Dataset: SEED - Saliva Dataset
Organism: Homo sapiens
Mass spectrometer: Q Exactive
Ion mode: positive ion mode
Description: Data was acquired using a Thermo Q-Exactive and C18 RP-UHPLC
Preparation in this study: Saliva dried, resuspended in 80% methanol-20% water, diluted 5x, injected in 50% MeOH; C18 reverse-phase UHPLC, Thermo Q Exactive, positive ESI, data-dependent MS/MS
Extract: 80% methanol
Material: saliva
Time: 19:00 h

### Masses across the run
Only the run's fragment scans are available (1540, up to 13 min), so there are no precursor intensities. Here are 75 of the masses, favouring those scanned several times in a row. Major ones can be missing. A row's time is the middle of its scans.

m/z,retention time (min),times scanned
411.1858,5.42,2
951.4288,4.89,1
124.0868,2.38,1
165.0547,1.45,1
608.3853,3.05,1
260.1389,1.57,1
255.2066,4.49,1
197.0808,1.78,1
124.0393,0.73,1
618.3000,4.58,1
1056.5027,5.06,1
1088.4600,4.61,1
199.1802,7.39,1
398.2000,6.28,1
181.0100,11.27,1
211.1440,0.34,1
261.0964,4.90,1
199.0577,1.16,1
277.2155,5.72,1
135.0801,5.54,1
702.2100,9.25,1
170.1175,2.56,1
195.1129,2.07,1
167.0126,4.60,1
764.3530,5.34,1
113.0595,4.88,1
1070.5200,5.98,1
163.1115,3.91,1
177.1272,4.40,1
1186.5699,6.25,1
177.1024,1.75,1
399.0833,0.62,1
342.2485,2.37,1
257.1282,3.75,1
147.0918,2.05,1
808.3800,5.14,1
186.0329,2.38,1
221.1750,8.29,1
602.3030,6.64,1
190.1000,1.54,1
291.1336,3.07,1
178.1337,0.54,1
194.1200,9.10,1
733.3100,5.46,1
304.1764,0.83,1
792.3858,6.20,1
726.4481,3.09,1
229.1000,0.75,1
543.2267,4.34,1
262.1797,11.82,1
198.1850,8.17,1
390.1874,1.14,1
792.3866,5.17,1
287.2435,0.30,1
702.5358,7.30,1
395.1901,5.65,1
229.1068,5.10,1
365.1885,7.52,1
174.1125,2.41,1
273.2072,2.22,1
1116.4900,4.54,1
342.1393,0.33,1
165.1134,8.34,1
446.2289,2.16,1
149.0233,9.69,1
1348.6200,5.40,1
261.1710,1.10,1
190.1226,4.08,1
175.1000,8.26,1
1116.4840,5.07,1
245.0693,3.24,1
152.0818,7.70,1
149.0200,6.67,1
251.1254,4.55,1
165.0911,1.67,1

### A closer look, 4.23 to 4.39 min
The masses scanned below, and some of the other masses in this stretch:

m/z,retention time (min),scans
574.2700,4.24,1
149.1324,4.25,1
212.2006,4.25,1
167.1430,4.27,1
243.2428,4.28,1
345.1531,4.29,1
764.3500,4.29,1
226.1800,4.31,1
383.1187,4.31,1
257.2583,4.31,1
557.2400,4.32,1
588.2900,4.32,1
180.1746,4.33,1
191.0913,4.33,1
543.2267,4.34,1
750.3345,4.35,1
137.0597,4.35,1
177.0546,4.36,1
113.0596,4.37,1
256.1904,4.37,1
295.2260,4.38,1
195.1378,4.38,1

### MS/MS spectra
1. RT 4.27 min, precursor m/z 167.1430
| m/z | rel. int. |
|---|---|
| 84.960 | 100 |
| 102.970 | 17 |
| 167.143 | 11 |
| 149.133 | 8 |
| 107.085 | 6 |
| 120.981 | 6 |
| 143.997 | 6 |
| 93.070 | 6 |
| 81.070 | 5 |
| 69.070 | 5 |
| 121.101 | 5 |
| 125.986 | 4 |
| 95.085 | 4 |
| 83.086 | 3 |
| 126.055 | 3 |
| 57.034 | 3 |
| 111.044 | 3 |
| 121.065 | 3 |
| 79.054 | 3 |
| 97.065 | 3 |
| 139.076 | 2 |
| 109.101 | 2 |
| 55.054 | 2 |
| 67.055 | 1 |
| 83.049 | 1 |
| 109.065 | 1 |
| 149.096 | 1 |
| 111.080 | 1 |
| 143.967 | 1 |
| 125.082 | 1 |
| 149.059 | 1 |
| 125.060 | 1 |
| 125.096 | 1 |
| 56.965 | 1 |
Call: Ion formula C11H19O+; adduct and structure open. Some main peaks are unassigned, so the spectrum may be mixed.

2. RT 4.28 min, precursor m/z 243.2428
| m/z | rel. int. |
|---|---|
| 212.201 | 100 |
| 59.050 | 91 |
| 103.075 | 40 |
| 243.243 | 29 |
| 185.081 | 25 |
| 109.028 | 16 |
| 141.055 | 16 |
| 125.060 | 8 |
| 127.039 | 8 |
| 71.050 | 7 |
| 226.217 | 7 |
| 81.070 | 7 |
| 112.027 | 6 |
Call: Ion C14H31N2O+, likely [M+H]+ of C14H30N2O; structure open. Confidence 0.74.
Peak formulas, by exact mass:
59.050: C3H7O+
71.050: C4H7O+
81.070: C6H9+
212.201: C13H26NO+ (loss of CH5N)
226.217: C14H28NO+ (loss of NH3)
243.243: precursor

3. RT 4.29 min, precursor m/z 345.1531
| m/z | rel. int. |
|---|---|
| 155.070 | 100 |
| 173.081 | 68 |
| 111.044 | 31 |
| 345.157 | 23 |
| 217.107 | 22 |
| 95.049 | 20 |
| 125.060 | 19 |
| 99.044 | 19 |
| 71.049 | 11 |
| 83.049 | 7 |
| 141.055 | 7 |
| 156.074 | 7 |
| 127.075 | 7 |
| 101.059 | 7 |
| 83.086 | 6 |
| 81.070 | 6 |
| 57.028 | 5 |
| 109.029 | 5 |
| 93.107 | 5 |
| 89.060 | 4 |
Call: Tentative composition C16H25O8+. Confidence 0.67.
Peak formulas, by exact mass:
71.049: C4H7O+
81.070: C6H9+
83.049: C5H7O+
83.086: C6H11+
89.060: C4H9O2+
95.049: C6H7O+
99.044: C5H7O2+
101.059: C5H9O2+
109.029: C6H5O2+
111.044: C6H7O2+
125.060: C7H9O2+
127.075: C7H11O2+
141.055: C7H9O3+
155.070: C8H11O3+
173.081: C8H13O4+
217.107: C10H17O5+
345.157: precursor

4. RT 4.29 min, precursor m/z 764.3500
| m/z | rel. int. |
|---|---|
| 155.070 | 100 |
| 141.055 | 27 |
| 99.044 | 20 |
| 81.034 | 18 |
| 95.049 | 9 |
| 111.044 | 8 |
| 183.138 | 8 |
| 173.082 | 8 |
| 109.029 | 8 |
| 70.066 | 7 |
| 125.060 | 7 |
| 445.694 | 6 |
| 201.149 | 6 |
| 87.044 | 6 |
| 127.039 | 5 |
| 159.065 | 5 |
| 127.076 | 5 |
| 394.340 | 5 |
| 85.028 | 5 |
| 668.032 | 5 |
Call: Ion C31H58NO20+, likely [M+NH4]+ of C31H54O20; structure open. Confidence 0.84.
Peak formulas, by exact mass:
81.034: C5H5O+
85.028: C4H5O2+
87.044: C4H7O2+
95.049: C6H7O+
99.044: C5H7O2+
109.029: C6H5O2+
111.044: C6H7O2+
125.060: C7H9O2+
127.039: C6H7O3+
127.076: C7H11O2+
141.055: C7H9O3+
155.070: C8H11O3+
159.065: C7H11O4+
173.082: C8H13O4+
183.138: C11H19O2+
201.149: C11H21O3+

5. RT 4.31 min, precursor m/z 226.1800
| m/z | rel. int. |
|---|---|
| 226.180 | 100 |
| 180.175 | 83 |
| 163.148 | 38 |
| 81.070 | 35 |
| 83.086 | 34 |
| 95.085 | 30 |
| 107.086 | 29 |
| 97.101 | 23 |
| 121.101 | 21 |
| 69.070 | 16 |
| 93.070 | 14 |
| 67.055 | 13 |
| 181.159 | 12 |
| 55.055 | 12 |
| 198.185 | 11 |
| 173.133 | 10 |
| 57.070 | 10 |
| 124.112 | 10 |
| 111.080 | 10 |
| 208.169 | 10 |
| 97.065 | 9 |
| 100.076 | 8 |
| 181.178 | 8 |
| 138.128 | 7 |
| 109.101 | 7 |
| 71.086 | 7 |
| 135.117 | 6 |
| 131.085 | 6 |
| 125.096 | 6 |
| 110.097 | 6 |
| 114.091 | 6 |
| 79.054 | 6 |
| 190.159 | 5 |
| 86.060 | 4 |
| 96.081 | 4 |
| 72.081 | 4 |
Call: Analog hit: FA 13:1;O2 | [M+H-H2O]+ | delta -0.9840 | +HN -O. That gives C13H24NO2+. Likely change: O replaced by NH (such as acid to amide). Treat the relationship as a lead only.
Peak formulas, by exact mass:
55.055: C4H7+
57.070: C4H9+
67.055: C5H7+
69.070: C5H9+
71.086: C5H11+
72.081: C4H10N+
79.054: C6H7+
81.070: C6H9+
83.086: C6H11+
93.070: C7H9+
95.085: C7H11+
96.081: C6H10N+
97.065: C6H9O+
97.101: C7H13+
100.076: C5H10NO+
107.086: C8H11+
109.101: C8H13+
110.097: C7H12N+
111.080: C7H11O+
114.091: C6H12NO+
121.101: C9H13+
124.112: C8H14N+
125.096: C8H13O+
135.117: C10H15+ (loss of C3H9NO2)
138.128: C9H16N+ (loss of C4H8O2)
163.148: C12H19+ (loss of CH5NO2)
180.175: C12H22N+ (loss of CH2O2)
181.159: C12H21O+ (loss of CH3NO)
226.180: precursor

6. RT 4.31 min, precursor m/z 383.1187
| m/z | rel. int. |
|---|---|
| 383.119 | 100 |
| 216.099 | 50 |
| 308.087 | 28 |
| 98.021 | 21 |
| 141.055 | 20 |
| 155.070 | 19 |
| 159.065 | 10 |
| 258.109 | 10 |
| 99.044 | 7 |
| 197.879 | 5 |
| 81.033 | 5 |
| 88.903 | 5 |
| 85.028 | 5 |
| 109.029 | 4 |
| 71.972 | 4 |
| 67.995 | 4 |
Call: Losses from the precursor: C2H5NO2 to 308.087. Small ions: 141.055 C7H9O3+, 109.029 C6H5O2+, 99.044 C5H7O2+, 85.028 C4H5O2+, 81.033 C5H5O+. No formula scored well. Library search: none.

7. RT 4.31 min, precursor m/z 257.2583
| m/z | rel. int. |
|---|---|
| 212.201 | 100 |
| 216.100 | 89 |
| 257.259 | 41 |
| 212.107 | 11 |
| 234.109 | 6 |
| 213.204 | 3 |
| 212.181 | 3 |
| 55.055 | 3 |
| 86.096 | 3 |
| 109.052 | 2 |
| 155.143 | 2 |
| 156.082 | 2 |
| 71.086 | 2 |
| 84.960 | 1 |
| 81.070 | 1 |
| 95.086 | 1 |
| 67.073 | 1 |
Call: Tentative composition C15H33N2O+. Confidence 0.60.
Chance of each structure for C15H32N2O [M+H]+:
N-[3-(dimethylamino)propyl]decanamide, CCCCCCCCCC(=O)NCCCN(C)C (0.13)
N-[2-(dimethylamino)ethyl]undecanamide, CCCCCCCCCCC(=O)NCCN(C)C (0.06)
something else (0.81)
Peak formulas, by exact mass:
212.201: C13H26NO+ (loss of C2H7N)
257.259: precursor

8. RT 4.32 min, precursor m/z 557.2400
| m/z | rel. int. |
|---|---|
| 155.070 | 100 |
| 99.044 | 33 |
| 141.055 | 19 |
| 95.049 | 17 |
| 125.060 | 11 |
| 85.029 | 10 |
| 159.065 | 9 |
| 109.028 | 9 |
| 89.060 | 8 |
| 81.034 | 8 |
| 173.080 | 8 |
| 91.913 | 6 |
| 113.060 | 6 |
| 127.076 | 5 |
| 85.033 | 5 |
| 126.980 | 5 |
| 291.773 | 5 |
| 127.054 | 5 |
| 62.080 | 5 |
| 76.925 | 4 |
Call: Small ions: 159.065 C7H11O4+, 155.070 C8H11O3+, 141.055 C7H9O3+, 127.076 C7H11O2+, 125.060 C7H9O2+, 113.060 C6H9O2+, 109.028 C6H5O2+, 99.044 C5H7O2+, 95.049 C6H7O+, 89.060 C4H9O2+, 85.029 C4H5O2+, 81.034 C5H5O+. Formula candidates: C30H37O10+, score 0.13. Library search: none.

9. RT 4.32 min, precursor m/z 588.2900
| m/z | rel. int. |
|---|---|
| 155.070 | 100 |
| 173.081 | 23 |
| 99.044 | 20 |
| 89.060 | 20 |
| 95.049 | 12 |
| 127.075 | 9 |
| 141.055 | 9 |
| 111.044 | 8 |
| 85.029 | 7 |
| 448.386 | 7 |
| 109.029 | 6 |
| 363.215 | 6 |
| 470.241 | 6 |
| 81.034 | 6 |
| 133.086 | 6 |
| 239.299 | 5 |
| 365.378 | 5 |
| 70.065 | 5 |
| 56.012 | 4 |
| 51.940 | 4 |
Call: Small ions: 155.070 C8H11O3+, 141.055 C7H9O3+, 133.086 C6H13O3+, 111.044 C6H7O2+, 109.029 C6H5O2+, 99.044 C5H7O2+, 95.049 C6H7O+, 89.060 C4H9O2+, 85.029 C4H5O2+, 81.034 C5H5O+. No formula scored well. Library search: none.

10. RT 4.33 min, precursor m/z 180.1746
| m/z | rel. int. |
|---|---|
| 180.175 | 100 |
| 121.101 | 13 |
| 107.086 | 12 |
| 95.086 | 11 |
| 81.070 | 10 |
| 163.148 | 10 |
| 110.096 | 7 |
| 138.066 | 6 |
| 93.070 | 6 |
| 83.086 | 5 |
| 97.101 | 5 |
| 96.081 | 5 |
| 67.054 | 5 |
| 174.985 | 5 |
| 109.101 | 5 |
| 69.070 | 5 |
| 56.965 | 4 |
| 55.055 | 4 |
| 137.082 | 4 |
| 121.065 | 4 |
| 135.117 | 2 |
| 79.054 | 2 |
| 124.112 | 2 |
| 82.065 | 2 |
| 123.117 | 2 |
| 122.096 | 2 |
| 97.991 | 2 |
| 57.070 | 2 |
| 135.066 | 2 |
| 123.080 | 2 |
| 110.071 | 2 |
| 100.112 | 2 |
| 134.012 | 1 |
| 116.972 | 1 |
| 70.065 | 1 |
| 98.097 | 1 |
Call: Ion formula C12H22N+; adduct and structure open. Possibly formed in the source. Confidence 1.00.
Peak formulas, by exact mass:
55.055: C4H7+
57.070: C4H9+
67.054: C5H7+
69.070: C5H9+
70.065: C4H8N+
79.054: C6H7+
81.070: C6H9+ (loss of C6H13N)
82.065: C5H8N+ (loss of C7H14)
83.086: C6H11+ (loss of C6H11N)
93.070: C7H9+ (loss of C5H13N)
95.086: C7H11+ (loss of C5H11N)
96.081: C6H10N+ (loss of C6H12)
97.101: C7H13+ (loss of C5H9N)
98.097: C6H12N+ (loss of C6H10)
100.112: C6H14N+ (loss of C6H8)
107.086: C8H11+ (loss of C4H11N)
109.101: C8H13+ (loss of C4H9N)
110.096: C7H12N+ (loss of C5H10)
121.101: C9H13+ (loss of C3H9N)
122.096: C8H12N+ (loss of C4H10)
123.117: C9H15+ (loss of C3H7N)
124.112: C8H14N+ (loss of C4H8)
135.117: C10H15+ (loss of C2H7N)
163.148: C12H19+ (loss of NH3)
180.175: precursor

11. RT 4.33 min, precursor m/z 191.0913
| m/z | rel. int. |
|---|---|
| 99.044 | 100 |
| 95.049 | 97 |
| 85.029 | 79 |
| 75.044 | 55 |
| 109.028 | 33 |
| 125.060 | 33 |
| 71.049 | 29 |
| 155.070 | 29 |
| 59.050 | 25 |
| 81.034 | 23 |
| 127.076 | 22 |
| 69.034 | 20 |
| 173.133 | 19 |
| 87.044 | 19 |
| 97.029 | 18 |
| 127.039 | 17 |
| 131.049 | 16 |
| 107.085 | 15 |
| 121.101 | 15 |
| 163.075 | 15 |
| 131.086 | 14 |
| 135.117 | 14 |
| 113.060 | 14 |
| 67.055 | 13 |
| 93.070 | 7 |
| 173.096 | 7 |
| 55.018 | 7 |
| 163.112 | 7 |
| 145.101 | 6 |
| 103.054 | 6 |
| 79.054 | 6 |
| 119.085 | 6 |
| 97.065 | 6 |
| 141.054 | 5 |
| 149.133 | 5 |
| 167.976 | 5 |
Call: Ion formula C8H15O5+; adduct and structure open. Confidence 1.00.
Chance of each structure:
2,3-dimethoxy-6,8-dioxabicyclo[3.2.1]octan-4-ol, COC1C2COC(O2)C(O)C1OC as [M+H]+ (0.10)
COCC1OC(O)C(OC)C(O)C1O as [M+H-H2O]+ (0.09)
something else (0.81)
Peak formulas, by exact mass:
55.018: C3H3O+
59.050: C3H7O+
67.055: C5H7+
69.034: C4H5O+
71.049: C4H7O+
75.044: C3H7O2+
79.054: C6H7+
81.034: C5H5O+
85.029: C4H5O2+
87.044: C4H7O2+
93.070: C7H9+
95.049: C6H7O+
97.029: C5H5O2+
97.065: C6H9O+ (loss of C2H6O4)
99.044: C5H7O2+ (loss of C3H8O3)
109.028: C6H5O2+
113.060: C6H9O2+ (loss of C2H6O3)
125.060: C7H9O2+
127.039: C6H7O3+
127.076: C7H11O2+ (loss of CH2O2 + H2O)
141.054: C7H9O3+
155.070: C8H11O3+ (loss of 2 H2O)

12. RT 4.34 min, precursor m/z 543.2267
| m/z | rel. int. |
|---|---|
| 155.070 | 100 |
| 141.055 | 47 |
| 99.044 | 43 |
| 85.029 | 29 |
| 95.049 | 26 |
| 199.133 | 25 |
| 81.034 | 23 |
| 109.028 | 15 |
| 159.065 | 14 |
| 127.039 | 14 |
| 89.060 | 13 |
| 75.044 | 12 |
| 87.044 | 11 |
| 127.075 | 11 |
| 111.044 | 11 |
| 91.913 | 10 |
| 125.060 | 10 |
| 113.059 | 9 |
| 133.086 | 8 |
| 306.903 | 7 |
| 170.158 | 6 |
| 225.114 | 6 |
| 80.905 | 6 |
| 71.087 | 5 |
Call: Small ions: 155.070 C8H11O3+, 141.055 C7H9O3+, 133.086 C6H13O3+, 127.039 C6H7O3+, 125.060 C7H9O2+, 113.059 C6H9O2+, 111.044 C6H7O2+, 109.028 C6H5O2+, 99.044 C5H7O2+, 95.049 C6H7O+, 89.060 C4H9O2+, 87.044 C4H7O2+, 85.029 C4H5O2+, 81.034 C5H5O+, 75.044 C3H7O2+. Formula candidates: C33H32N2NaO4+, score 0.20. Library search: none.

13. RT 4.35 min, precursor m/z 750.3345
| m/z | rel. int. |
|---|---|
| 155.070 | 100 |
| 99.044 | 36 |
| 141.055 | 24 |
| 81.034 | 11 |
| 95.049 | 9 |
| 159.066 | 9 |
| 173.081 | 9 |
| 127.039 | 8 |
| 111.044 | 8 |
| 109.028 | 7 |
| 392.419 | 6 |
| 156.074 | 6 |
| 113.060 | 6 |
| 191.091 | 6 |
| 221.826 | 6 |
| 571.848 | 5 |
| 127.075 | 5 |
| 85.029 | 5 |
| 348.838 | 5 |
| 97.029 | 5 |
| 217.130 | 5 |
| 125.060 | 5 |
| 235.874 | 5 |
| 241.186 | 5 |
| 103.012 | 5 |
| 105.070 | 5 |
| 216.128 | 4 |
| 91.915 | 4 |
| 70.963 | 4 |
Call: Small ions: 155.070 C8H11O3+, 141.055 C7H9O3+, 127.039 C6H7O3+, 113.060 C6H9O2+, 111.044 C6H7O2+, 109.028 C6H5O2+, 99.044 C5H7O2+, 97.029 C5H5O2+, 95.049 C6H7O+, 85.029 C4H5O2+, 81.034 C5H5O+. Formula candidates: C37H52NO15+, score 0.12. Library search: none.

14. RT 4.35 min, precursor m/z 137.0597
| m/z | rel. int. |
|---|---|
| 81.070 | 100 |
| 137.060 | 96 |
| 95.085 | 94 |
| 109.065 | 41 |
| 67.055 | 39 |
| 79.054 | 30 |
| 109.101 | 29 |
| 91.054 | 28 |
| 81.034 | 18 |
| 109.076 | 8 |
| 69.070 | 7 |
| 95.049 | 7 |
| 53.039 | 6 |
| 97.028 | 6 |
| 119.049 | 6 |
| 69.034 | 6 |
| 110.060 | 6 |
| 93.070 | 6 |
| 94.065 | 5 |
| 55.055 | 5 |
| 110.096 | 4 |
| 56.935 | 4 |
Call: Ion C8H9O2+, likely [M+H]+ of C8H8O2; structure open. Confidence 0.78.
Peak formulas, by exact mass:
53.039: C4H5+ (loss of C4H4O2)
55.055: C4H7+ (loss of C4H2O2)
67.055: C5H7+ (loss of C3H2O2)
69.034: C4H5O+ (loss of C4H4O)
79.054: C6H7+ (loss of C2H2O2)
81.034: C5H5O+ (loss of C3H4O)
81.070: C6H9+ (loss of C2O2)
91.054: C7H7+ (loss of CH2O2)
93.070: C7H9+ (loss of CO2)
95.049: C6H7O+ (loss of C2H2O)
97.028: C5H5O2+ (loss of C3H4)
109.065: C7H9O+ (loss of CO)
119.049: C8H7O+ (loss of H2O)
137.060: precursor

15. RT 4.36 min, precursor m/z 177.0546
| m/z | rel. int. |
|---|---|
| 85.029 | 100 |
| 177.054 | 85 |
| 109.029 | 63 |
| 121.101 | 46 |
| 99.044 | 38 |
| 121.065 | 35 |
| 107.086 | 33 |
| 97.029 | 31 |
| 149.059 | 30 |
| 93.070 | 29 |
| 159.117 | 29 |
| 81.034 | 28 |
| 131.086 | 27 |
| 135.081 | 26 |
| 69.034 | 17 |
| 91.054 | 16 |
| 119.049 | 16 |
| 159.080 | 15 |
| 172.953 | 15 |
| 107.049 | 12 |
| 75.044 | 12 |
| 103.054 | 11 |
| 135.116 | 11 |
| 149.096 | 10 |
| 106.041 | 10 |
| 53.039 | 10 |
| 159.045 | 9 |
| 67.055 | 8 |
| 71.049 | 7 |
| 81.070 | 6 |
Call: Ion formula C10H9O3+; adduct and structure open. Confidence 0.99.
Peak formulas, by exact mass:
53.039: C4H5+
69.034: C4H5O+
81.034: C5H5O+ (loss of C5H4O2)
85.029: C4H5O2+ (loss of C6H4O)
91.054: C7H7+ (loss of C3H2O3)
93.070: C7H9+ (loss of C3O3)
97.029: C5H5O2+ (loss of C5H4O)
103.054: C8H7+ (loss of C2H2O3)
107.049: C7H7O+ (loss of C3H2O2)
109.029: C6H5O2+ (loss of C4H4O)
119.049: C8H7O+ (loss of C2H2O2)
121.065: C8H9O+ (loss of C2O2)
149.059: C9H9O2+ (loss of CO)
159.045: C10H7O2+ (loss of H2O)
177.054: precursor

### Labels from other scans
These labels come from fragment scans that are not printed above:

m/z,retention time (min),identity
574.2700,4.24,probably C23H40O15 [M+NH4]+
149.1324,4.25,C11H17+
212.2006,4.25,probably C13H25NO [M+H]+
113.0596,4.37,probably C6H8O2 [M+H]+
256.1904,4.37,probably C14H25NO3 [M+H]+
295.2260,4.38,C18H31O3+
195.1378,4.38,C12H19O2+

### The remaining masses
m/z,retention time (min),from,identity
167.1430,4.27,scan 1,probably C11H19O+ (the spectrum may be mixed)
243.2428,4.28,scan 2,probably C14H30N2O [M+H]+
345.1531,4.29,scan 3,tentatively C16H25O8+
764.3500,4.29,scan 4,probably C31H54O20 [M+NH4]+
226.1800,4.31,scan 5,C13H24NO2+
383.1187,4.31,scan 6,no label
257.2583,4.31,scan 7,tentatively C15H33N2O+
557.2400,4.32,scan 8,no label
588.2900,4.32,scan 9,no label
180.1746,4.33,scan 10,C12H22N+
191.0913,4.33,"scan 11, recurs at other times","C8H15O5+ (perhaps background, or a peak's tail)"
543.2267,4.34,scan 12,no label
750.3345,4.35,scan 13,no label
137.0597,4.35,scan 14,probably C8H8O2 [M+H]+
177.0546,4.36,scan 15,C10H9O3+